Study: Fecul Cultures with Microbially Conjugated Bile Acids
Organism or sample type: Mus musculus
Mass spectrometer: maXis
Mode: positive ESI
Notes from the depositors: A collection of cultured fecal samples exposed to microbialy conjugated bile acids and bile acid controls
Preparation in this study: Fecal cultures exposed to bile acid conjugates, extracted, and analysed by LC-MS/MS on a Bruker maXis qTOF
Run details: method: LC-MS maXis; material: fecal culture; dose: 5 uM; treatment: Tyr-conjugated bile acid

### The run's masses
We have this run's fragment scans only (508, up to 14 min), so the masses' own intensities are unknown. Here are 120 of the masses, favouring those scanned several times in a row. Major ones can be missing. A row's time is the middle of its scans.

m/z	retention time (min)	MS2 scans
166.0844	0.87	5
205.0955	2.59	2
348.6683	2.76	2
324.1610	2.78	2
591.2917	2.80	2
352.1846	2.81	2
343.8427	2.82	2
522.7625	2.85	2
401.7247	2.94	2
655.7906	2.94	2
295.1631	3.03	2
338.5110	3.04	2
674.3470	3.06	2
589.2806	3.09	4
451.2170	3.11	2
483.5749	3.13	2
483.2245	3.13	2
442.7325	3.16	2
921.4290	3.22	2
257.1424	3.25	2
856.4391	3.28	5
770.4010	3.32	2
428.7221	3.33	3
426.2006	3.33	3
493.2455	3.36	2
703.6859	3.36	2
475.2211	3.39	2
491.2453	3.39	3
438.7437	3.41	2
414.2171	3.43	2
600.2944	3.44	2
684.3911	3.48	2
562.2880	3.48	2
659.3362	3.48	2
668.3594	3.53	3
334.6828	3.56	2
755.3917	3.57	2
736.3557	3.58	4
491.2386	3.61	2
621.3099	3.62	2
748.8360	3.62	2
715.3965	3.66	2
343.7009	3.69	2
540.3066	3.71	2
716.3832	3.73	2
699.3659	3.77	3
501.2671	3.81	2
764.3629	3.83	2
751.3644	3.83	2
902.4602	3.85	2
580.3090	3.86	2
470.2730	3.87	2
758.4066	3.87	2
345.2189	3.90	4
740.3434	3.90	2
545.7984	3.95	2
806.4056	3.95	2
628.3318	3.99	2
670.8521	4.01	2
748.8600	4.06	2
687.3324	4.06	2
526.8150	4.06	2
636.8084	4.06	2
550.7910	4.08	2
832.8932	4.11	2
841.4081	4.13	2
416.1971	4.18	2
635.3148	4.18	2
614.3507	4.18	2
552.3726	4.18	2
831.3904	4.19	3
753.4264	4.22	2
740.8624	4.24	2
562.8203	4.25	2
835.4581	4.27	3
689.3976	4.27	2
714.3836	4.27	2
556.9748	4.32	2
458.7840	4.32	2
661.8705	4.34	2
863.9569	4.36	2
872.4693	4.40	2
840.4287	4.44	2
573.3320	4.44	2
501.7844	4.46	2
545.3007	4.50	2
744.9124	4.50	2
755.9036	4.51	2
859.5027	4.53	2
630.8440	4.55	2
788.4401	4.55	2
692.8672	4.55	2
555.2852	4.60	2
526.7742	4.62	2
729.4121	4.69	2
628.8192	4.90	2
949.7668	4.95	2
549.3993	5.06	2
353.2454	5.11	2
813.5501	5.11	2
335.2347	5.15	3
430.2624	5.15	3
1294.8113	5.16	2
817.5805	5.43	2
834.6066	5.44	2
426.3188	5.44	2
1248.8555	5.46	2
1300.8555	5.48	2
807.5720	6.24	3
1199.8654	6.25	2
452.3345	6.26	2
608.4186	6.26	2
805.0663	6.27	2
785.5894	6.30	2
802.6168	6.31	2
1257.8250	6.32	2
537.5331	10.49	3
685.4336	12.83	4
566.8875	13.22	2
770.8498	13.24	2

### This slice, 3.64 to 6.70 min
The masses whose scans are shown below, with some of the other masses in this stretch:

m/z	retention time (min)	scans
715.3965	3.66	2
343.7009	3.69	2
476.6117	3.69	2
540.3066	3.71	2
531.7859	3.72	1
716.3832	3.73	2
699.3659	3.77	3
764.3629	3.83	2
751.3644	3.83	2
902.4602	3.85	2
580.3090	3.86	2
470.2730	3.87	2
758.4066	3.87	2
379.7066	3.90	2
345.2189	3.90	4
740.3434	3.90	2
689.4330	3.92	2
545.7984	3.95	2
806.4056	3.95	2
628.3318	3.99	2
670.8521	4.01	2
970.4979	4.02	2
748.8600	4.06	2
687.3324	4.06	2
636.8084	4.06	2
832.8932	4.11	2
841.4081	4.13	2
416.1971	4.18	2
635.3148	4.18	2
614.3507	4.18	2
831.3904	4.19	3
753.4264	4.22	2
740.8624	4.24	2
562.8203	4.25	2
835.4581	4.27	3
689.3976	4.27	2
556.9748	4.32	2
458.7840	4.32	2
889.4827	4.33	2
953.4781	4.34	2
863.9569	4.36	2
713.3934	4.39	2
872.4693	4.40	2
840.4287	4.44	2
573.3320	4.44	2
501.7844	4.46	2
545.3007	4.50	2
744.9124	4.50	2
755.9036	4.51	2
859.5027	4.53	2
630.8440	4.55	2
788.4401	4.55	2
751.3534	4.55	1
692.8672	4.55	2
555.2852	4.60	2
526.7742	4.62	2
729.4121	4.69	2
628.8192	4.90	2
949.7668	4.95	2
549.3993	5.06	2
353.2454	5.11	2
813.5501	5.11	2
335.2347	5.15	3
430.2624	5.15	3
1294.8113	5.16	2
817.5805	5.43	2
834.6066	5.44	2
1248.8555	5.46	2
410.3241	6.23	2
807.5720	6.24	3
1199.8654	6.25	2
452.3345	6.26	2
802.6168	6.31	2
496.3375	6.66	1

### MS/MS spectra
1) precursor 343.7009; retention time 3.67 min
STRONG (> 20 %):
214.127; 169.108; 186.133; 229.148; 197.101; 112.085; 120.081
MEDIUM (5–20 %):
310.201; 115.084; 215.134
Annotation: Small ions: 115.084 C5H11N2O+.

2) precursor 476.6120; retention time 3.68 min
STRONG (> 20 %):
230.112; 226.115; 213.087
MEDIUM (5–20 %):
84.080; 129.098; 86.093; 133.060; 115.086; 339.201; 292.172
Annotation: Small ions: 115.086 C5H11N2O+, 84.080 C5H10N+.

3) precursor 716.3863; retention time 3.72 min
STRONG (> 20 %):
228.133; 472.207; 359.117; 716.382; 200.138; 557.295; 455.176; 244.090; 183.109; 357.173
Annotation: Likely formula C31H53N7O12 ([M+H]+, ion C31H54N7O12+). Confidence 0.78.
Peak assignments:
716.382 C31H54N7O12+ precursor
455.176 C19H27N4O9+
200.138 C9H18N3O2+

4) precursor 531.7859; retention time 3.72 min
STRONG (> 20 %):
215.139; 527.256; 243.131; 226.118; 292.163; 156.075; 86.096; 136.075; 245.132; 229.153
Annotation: Small ions: 86.096 C5H12N+.

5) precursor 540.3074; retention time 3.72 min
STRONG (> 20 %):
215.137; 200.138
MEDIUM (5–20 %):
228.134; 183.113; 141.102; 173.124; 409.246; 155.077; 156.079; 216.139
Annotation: Unknown.

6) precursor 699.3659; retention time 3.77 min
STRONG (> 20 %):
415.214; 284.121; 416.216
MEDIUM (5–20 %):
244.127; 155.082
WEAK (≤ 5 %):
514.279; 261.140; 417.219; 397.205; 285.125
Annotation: Ranked ion formulas (unconfirmed): C41H49F2N4O4+, score 0.40; C38H50F3N4O5+, score 0.35.

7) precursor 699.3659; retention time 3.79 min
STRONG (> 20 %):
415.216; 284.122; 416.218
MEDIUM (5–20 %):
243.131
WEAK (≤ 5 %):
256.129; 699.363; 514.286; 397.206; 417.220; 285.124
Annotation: Ranked ion formulas (unconfirmed): C41H49F2N4O4+, score 0.40.

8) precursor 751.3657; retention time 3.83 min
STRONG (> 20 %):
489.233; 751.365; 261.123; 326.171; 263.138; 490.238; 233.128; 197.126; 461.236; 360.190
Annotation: [M+H]+ of C38H50N6O10; a weak lead is CC(C)C(NC(=O)C1CCCN1C(=O)C(N)Cc1ccc(O)cc1)C(=O)NC(CCC(=O)O)C(=O)N1CCCC1C(=O)NC(Cc1ccccc1)C(=O)O or something close to it. Confidence 0.51.
Peak assignments:
751.365 C38H51N6O10+ precursor
326.171 C20H24NO3+
233.128 C13H17N2O2+
197.126 C10H17N2O2+

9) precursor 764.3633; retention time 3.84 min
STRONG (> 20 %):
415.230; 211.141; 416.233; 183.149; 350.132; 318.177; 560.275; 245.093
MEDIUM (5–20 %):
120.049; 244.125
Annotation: Tentative composition C35H54N7O10S+. Confidence 0.69.
Peak assignments:
318.177 C17H24N3O3+
211.141 C11H19N2O2+
183.149 C10H19N2O+
Possible structures for C35H53N7O10S [M+H]+ (probability):
CC(C)CC(NC(=O)C1CCCN1C(=O)C(CCS(C)=O)NC(=O)C(NC(=O)C(N)C(C)O)C(C)O)C(=O)NC(Cc1c[nH]c2ccccc12)C(=O)O (in silico) (0.11)
CCC(C)C(NC(=O)C1CCCN1C(=O)C(CCS(C)=O)NC(=O)C(NC(=O)C(N)C(C)O)C(C)O)C(=O)NC(Cc1c[nH]c2ccccc12)C(=O)O (in silico) (0.04)
something else (0.85)

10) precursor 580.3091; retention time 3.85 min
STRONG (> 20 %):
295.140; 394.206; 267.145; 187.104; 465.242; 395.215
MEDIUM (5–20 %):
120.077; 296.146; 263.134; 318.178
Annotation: Likely formula C31H41N5O6 ([M+H]+, ion C31H42N5O6+). Confidence 0.71.
Peak assignments:
465.242 C26H33N4O4+
318.178 C17H24N3O3+
295.140 C18H19N2O2+
Possible structures for C31H41N5O6 [M+H]+ (probability):
CC(NC(=O)C(NC(=O)C(Cc1ccccc1)NC(=O)C(N)Cc1ccccc1)C(C)C)C(=O)N1CCCC1C(=O)O (0.40)
something else (0.60)

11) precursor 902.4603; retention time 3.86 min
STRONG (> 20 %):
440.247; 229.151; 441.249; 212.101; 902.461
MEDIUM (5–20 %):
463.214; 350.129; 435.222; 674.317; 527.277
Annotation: [M+H]+ of C42H63N9O13; a weak lead is CCC(C)C(NC(=O)C1CCCN1C(=O)C(CC(N)=O)NC(=O)C1CCCN1C(=O)C(NC(=O)C(CC(=O)O)NC(=O)C(CO)NC(=O)C(N)Cc1ccccc1)C(C)CC)C(=O)O or something close to it. Confidence 0.50. Likely class: Peptidomimetics.
Peak assignments:
902.461 C42H64N9O13+ precursor
212.101 C9H14N3O3+
Possible structures for C42H63N9O13 [M+H]+ (probability):
CCC(C)C(NC(=O)C1CCCN1C(=O)C(CC(N)=O)NC(=O)C1CCCN1C(=O)C(NC(=O)C(CC(=O)O)NC(=O)C(CO)NC(=O)C(N)Cc1ccccc1)C(C)CC)C(=O)O (0.28)
something else (0.72)

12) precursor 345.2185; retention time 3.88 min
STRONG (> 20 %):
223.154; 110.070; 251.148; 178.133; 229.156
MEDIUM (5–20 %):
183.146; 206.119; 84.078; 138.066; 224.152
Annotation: Probably not a sample metabolite as such: magnesium adduct ion, MgC13H34N2O5Na+. Confidence 0.51.

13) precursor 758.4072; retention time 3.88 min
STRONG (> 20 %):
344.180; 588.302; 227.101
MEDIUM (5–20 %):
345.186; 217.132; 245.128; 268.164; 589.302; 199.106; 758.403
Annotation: Likely formula C37H55N7O10 ([M+H]+, ion C37H56N7O10+). Confidence 0.87. Likely class: Carboxylic acids and derivatives.
Peak assignments:
758.403 C37H56N7O10+ precursor
268.164 C13H22N3O3+
217.132 C13H17N2O+
199.106 C9H15N2O3+
Possible structures for C37H55N7O10 [M+H]+ (probability):
CC(NC(=O)C(N)C(C)C)C(=O)N1CCCC1C(=O)NC(Cc1ccccc1)C(=O)N1CCCC1C(=O)NC(CCC(=O)O)C(=O)NC(C(=O)O)C(C)C (in silico) (0.22)
something else (0.78)

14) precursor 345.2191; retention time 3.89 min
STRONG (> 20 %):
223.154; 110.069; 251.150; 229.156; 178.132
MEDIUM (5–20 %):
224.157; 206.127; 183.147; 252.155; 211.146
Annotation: Probably not a sample metabolite as such: magnesium adduct ion, MgC13H34N2O5Na+. Confidence 0.51.

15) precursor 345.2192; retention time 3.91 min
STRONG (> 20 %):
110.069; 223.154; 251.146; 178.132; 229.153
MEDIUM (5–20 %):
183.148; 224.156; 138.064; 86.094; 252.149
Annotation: Probably not a sample metabolite as such: magnesium adduct ion, MgC13H34N2O5Na+. Confidence 0.51.

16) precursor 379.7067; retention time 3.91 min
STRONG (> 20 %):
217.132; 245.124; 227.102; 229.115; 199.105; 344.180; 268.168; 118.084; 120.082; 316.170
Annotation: Small ions: 118.084 C5H12NO2+.

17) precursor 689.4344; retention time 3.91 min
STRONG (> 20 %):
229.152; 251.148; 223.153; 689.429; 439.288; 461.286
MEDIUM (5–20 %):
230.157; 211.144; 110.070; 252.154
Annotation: Likely formula C34H56N8O7 ([M+H]+, ion C34H57N8O7+). Confidence 0.95.
Peak assignments:
689.429 C34H57N8O7+ precursor
229.152 C11H21N2O3+
211.144 C16H19+
110.070 C5H8N3+
Possible structures for C34H56N8O7 [M+H]+ (probability):
CC(C)CC(NC(=O)C1CCCN1C(=O)C(CC(C)C)NC(=O)C1CCCN1C(=O)C(CC(C)C)NC(=O)C(N)Cc1cnc[nH]1)C(=O)O (0.28)
something else (0.72)

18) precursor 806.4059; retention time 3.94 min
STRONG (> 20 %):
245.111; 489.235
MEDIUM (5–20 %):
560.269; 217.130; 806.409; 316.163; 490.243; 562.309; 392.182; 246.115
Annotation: [M+H]+ of C41H55N7O10; a weak lead is CC(NC(=O)C(NC(=O)C(N)Cc1ccccc1)C(C)C)C(=O)N1CCCC1C(=O)NC(Cc1ccccc1)C(=O)N1CCCC1C(=O)NC(CCC(=O)O)C(=O)O or something close to it. Confidence 0.58. Likely class: Carboxylic acids and derivatives.
Peak assignments:
806.409 C41H56N7O10+ precursor
217.130 C13H17N2O+

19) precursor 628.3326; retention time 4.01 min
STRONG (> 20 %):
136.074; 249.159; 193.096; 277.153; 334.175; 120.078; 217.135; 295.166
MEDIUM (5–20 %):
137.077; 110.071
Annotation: [M+H]+ of C32H45N5O8; a weak lead is CC(C)CC(NC(=O)C(Cc1ccc(O)cc1)NC(=O)CNC(=O)C(CC(C)C)NC(=O)C(N)Cc1ccc(O)cc1)C(=O)O or something close to it. Confidence 0.52. Likely class: Polypeptides.
Peak assignments:
295.166 C20H23O2+
193.096 C10H13N2O2+
136.074 C8H10NO+
110.071 C5H8N3+
Possible structures for C32H45N5O8 [M+H]+ (probability):
CC(C)CC(NC(=O)C(Cc1ccc(O)cc1)NC(=O)CNC(=O)C(CC(C)C)NC(=O)C(N)Cc1ccc(O)cc1)C(=O)O (0.41)
CCC(C)C(NC(=O)C(N)Cc1ccc(O)cc1)C(=O)NCC(=O)NC(Cc1ccc(O)cc1)C(=O)NC(CC(C)C)C(=O)O (in silico) (0.05)
something else (0.54)

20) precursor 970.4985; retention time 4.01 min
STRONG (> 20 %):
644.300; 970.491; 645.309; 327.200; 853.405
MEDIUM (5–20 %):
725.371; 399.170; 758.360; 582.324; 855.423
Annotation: Tentative composition C45H68N11O13+. The call may need more than this one scan. Confidence 0.62.

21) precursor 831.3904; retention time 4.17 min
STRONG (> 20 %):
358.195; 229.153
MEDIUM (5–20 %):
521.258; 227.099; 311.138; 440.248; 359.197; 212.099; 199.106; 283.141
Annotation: Tentative composition C43H55N6O11+. Confidence 0.56.
Peak assignments:
283.141 C17H19N2O2+
229.153 C11H21N2O3+
199.106 C9H15N2O3+

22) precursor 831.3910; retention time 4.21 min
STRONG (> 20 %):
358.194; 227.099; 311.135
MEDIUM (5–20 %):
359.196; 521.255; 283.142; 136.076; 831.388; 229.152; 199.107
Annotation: [M+H]+ of C43H54N6O11; a weak lead is CC(C)CC(NC(=O)C(CCC(=O)O)NC(=O)C1CCCN1C(=O)C(Cc1ccc(O)cc1)NC(=O)C(Cc1ccccc1)NC(=O)C(N)Cc1ccc(O)cc1)C(=O)O or something close to it. Confidence 0.52. Likely class: Polypeptides.
Peak assignments:
831.388 C43H55N6O11+ precursor
283.142 C17H19N2O2+
229.152 C11H21N2O3+
227.099 C10H15N2O4+
199.107 C9H15N2O3+
Possible structures for C43H54N6O11 [M+H]+ (probability):
CC(C)CC(NC(=O)C(CCC(=O)O)NC(=O)C1CCCN1C(=O)C(Cc1ccc(O)cc1)NC(=O)C(Cc1ccccc1)NC(=O)C(N)Cc1ccc(O)cc1)C(=O)O (0.38)
something else (0.62)

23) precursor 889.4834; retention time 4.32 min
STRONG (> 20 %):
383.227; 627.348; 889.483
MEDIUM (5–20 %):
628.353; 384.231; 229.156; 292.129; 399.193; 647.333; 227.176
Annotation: Likely formula C46H64N8O10 ([M+H]+, ion C46H65N8O10+). Confidence 0.89. Likely class: Carboxylic acids and derivatives. A better scan would help confirm this.
Peak assignments:
229.156 C16H21O+
227.176 C17H23+
Possible structures for C46H64N8O10 [M+H]+ (probability):
CCC(C)C(NC(=O)C1CCCN1C(=O)CNC(=O)C1CCCN1C(=O)C(Cc1ccccc1)NC(=O)C1CCCN1C(=O)C(Cc1ccc(O)cc1)NC(=O)C(N)C(C)C)C(=O)O (0.31)
something else (0.69)

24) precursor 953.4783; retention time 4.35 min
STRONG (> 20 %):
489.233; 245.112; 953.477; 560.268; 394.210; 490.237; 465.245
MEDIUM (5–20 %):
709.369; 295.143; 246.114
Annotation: Tentative composition C50H65N8O11+. Confidence 0.66.
Possible structures for C50H64N8O11 [M+H]+ (probability):
CC(NC(=O)C(NC(=O)C(Cc1ccccc1)NC(=O)C(N)Cc1ccccc1)C(C)C)C(=O)N1CCCC1C(=O)NC(Cc1ccccc1)C(=O)N1CCCC1C(=O)NC(CCC(=O)O)C(=O)O (in silico) (0.12)
something else (0.88)

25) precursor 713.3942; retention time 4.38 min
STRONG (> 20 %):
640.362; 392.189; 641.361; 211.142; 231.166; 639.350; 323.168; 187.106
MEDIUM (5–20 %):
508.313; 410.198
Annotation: No annotation.

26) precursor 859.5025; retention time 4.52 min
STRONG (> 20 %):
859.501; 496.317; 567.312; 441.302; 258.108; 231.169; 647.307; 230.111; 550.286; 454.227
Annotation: Unassigned.

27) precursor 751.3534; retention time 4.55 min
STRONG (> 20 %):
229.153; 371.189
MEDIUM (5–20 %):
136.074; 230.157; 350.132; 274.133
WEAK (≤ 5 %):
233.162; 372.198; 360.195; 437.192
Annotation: Unknown.

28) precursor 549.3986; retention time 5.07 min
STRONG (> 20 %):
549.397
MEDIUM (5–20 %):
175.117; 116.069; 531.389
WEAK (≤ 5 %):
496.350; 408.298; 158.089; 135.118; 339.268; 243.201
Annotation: [M+H]+ of C30H52N4O5; probably Arg-UDCA, CC(CCC(=O)NC(CCCNC(=N)N)C(=O)O)C1CCC2C3C(O)CC4CC(O)CCC4(C)C3CCC12C or a near isomer. Confidence 0.73. Likely class: Steroids and steroid derivatives.
Peak assignments:
549.397 C30H53N4O5+ precursor
531.389 C30H51N4O4+ loss of H2O
496.350 C30H46N3O3+ loss of 2 H2O + NH3
175.117 C6H15N4O2+
116.069 C5H10NO2+
Possible structures for C30H52N4O5 [M+H]+ (probability):
Arg-UDCA, CC(CCC(=O)NC(CCCNC(=N)N)C(=O)O)C1CCC2C3C(O)CC4CC(O)CCC4(C)C3CCC12C (0.31)
Arg-DCA, CC(CCC(=O)NC(CCCNC(=N)N)C(=O)O)C1CCC2C3CCC4CC(O)CCC4(C)C3CC(O)C12C (0.08)
something else (0.61)

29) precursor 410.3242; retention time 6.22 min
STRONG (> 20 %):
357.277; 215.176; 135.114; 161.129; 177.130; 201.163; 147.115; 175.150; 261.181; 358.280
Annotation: [M+NH4]+ of C24H40O4; probably Deoxycholic acid, CC(CCC(=O)O)C1CCC2C3CCC4CC(O)CCC4(C)C3CC(O)C12C or a near isomer. Confidence 0.84. Likely class: Steroids and steroid derivatives.
Peak assignments:
357.277 C24H37O2+ loss of 2 H2O + NH3
215.176 C16H23+
201.163 C15H21+
147.115 C11H15+
135.114 C10H15+
Possible structures for C24H40O4 [M+NH4]+ (probability):
Deoxycholic acid, CC(CCC(=O)O)C1CCC2C3CCC4CC(O)CCC4(C)C3CC(O)C12C (0.28)
Hyodeoxycholic acid, CC(CCC(=O)O)C1CCC2C3CC(O)C4CC(O)CCC4(C)C3CCC12C (0.12)
ChenoDeoxyCholic acid, CC(CCC(=O)O)C1CCC2C3C(O)CC4CC(O)CCC4(C)C3CCC12C (0.08)
3beta,4beta-Dihydroxy-5beta-cholan-24-oic acid, CC(CCC(=O)O)C1CCC2C3CCC4C(O)C(O)CCC4(C)C3CCC12C (0.07)
CC(CCC(=O)O)C1CCC2C3CCC4CCC(O)C(O)C4(C)C3CCC12C (0.05)
something else (0.40)

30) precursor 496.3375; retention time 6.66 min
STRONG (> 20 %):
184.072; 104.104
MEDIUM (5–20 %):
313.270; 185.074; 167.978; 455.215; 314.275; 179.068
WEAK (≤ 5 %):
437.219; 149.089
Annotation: The ion is C24H51NO7P+. Confidence 0.93. Likely class: Glycerophospholipids. A better scan would help confirm this.
Peak assignments:
313.270 C19H37O3+
179.068 C10H11O3+

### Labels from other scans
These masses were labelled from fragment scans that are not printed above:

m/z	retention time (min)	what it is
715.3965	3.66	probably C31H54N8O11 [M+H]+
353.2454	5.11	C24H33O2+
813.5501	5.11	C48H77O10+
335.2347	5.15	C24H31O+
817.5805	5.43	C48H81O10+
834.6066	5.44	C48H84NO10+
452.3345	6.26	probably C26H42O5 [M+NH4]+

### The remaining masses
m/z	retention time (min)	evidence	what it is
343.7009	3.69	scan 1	unassigned
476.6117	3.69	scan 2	unassigned
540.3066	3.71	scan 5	unassigned
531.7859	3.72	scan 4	unassigned
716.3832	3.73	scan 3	probably C31H53N7O12 [M+H]+
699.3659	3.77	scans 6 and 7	unassigned
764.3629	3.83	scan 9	tentatively C35H54N7O10S+
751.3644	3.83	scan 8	tentatively CC(C)C(NC(=O)C1CCCN1C(=O)C(N)Cc1ccc(O)cc1)C(=O)NC(CCC(=O)O)C(=O)N1CCCC1C(=O)NC(Cc1ccccc1)C(=O)O or an isomer, C38H50N6O10 [M+H]+
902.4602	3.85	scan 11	tentatively CCC(C)C(NC(=O)C1CCCN1C(=O)C(CC(N)=O)NC(=O)C1CCCN1C(=O)C(NC(=O)C(CC(=O)O)NC(=O)C(CO)NC(=O)C(N)Cc1ccccc1)C(C)CC)C(=O)O or an isomer, C42H63N9O13 [M+H]+
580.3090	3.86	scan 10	probably C31H41N5O6 [M+H]+
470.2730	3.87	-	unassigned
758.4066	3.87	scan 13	probably C37H55N7O10 [M+H]+
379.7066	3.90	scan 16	unassigned
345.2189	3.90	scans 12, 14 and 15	probably a magnesium adduct ion
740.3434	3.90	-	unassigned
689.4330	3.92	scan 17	probably C34H56N8O7 [M+H]+
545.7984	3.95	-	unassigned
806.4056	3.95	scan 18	tentatively CC(NC(=O)C(NC(=O)C(N)Cc1ccccc1)C(C)C)C(=O)N1CCCC1C(=O)NC(Cc1ccccc1)C(=O)N1CCCC1C(=O)NC(CCC(=O)O)C(=O)O or an isomer, C41H55N7O10 [M+H]+
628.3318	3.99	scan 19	tentatively CC(C)CC(NC(=O)C(Cc1ccc(O)cc1)NC(=O)CNC(=O)C(CC(C)C)NC(=O)C(N)Cc1ccc(O)cc1)C(=O)O or an isomer, C32H45N5O8 [M+H]+
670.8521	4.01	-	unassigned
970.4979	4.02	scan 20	tentatively C45H68N11O13+
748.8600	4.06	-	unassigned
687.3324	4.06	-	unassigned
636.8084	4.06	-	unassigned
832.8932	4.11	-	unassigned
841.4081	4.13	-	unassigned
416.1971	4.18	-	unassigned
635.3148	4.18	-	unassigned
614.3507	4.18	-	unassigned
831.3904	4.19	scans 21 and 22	tentatively CC(C)CC(NC(=O)C(CCC(=O)O)NC(=O)C1CCCN1C(=O)C(Cc1ccc(O)cc1)NC(=O)C(Cc1ccccc1)NC(=O)C(N)Cc1ccc(O)cc1)C(=O)O or an isomer, C43H54N6O11 [M+H]+
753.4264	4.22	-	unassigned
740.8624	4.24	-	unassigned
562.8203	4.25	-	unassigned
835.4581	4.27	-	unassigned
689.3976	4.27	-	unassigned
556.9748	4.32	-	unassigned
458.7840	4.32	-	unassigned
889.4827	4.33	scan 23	probably C46H64N8O10 [M+H]+
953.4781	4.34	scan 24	tentatively C50H65N8O11+
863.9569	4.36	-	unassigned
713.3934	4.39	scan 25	unassigned
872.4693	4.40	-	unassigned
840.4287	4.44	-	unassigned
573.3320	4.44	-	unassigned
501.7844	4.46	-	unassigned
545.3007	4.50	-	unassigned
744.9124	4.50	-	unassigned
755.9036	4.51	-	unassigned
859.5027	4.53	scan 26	unassigned
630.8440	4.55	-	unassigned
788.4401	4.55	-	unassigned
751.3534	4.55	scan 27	unassigned
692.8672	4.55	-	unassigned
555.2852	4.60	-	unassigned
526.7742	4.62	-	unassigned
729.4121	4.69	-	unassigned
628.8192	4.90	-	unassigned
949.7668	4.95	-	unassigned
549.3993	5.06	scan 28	likely Arg-UDCA or an isomer, C30H52N4O5 [M+H]+
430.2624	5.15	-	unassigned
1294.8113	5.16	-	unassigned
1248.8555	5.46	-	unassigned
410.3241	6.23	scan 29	likely Deoxycholic acid or an isomer, C24H40O4 [M+NH4]+
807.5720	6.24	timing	probably [2M+Na]+ of the molecule that gives 410.3241 (likely Deoxycholic acid or an isomer)
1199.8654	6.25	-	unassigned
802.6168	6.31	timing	probably [2M+NH4]+ of the molecule that gives 410.3241 (likely Deoxycholic acid or an isomer)
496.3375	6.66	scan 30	probably C24H51NO7P+

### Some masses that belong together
- At 6.23 min, 3 masses probably come from one molecule, likely Deoxycholic acid or an isomer (C24H40O4): 410.3241 [M+NH4]+, 807.5720 [2M+Na]+ and 802.6168 [2M+NH4]+.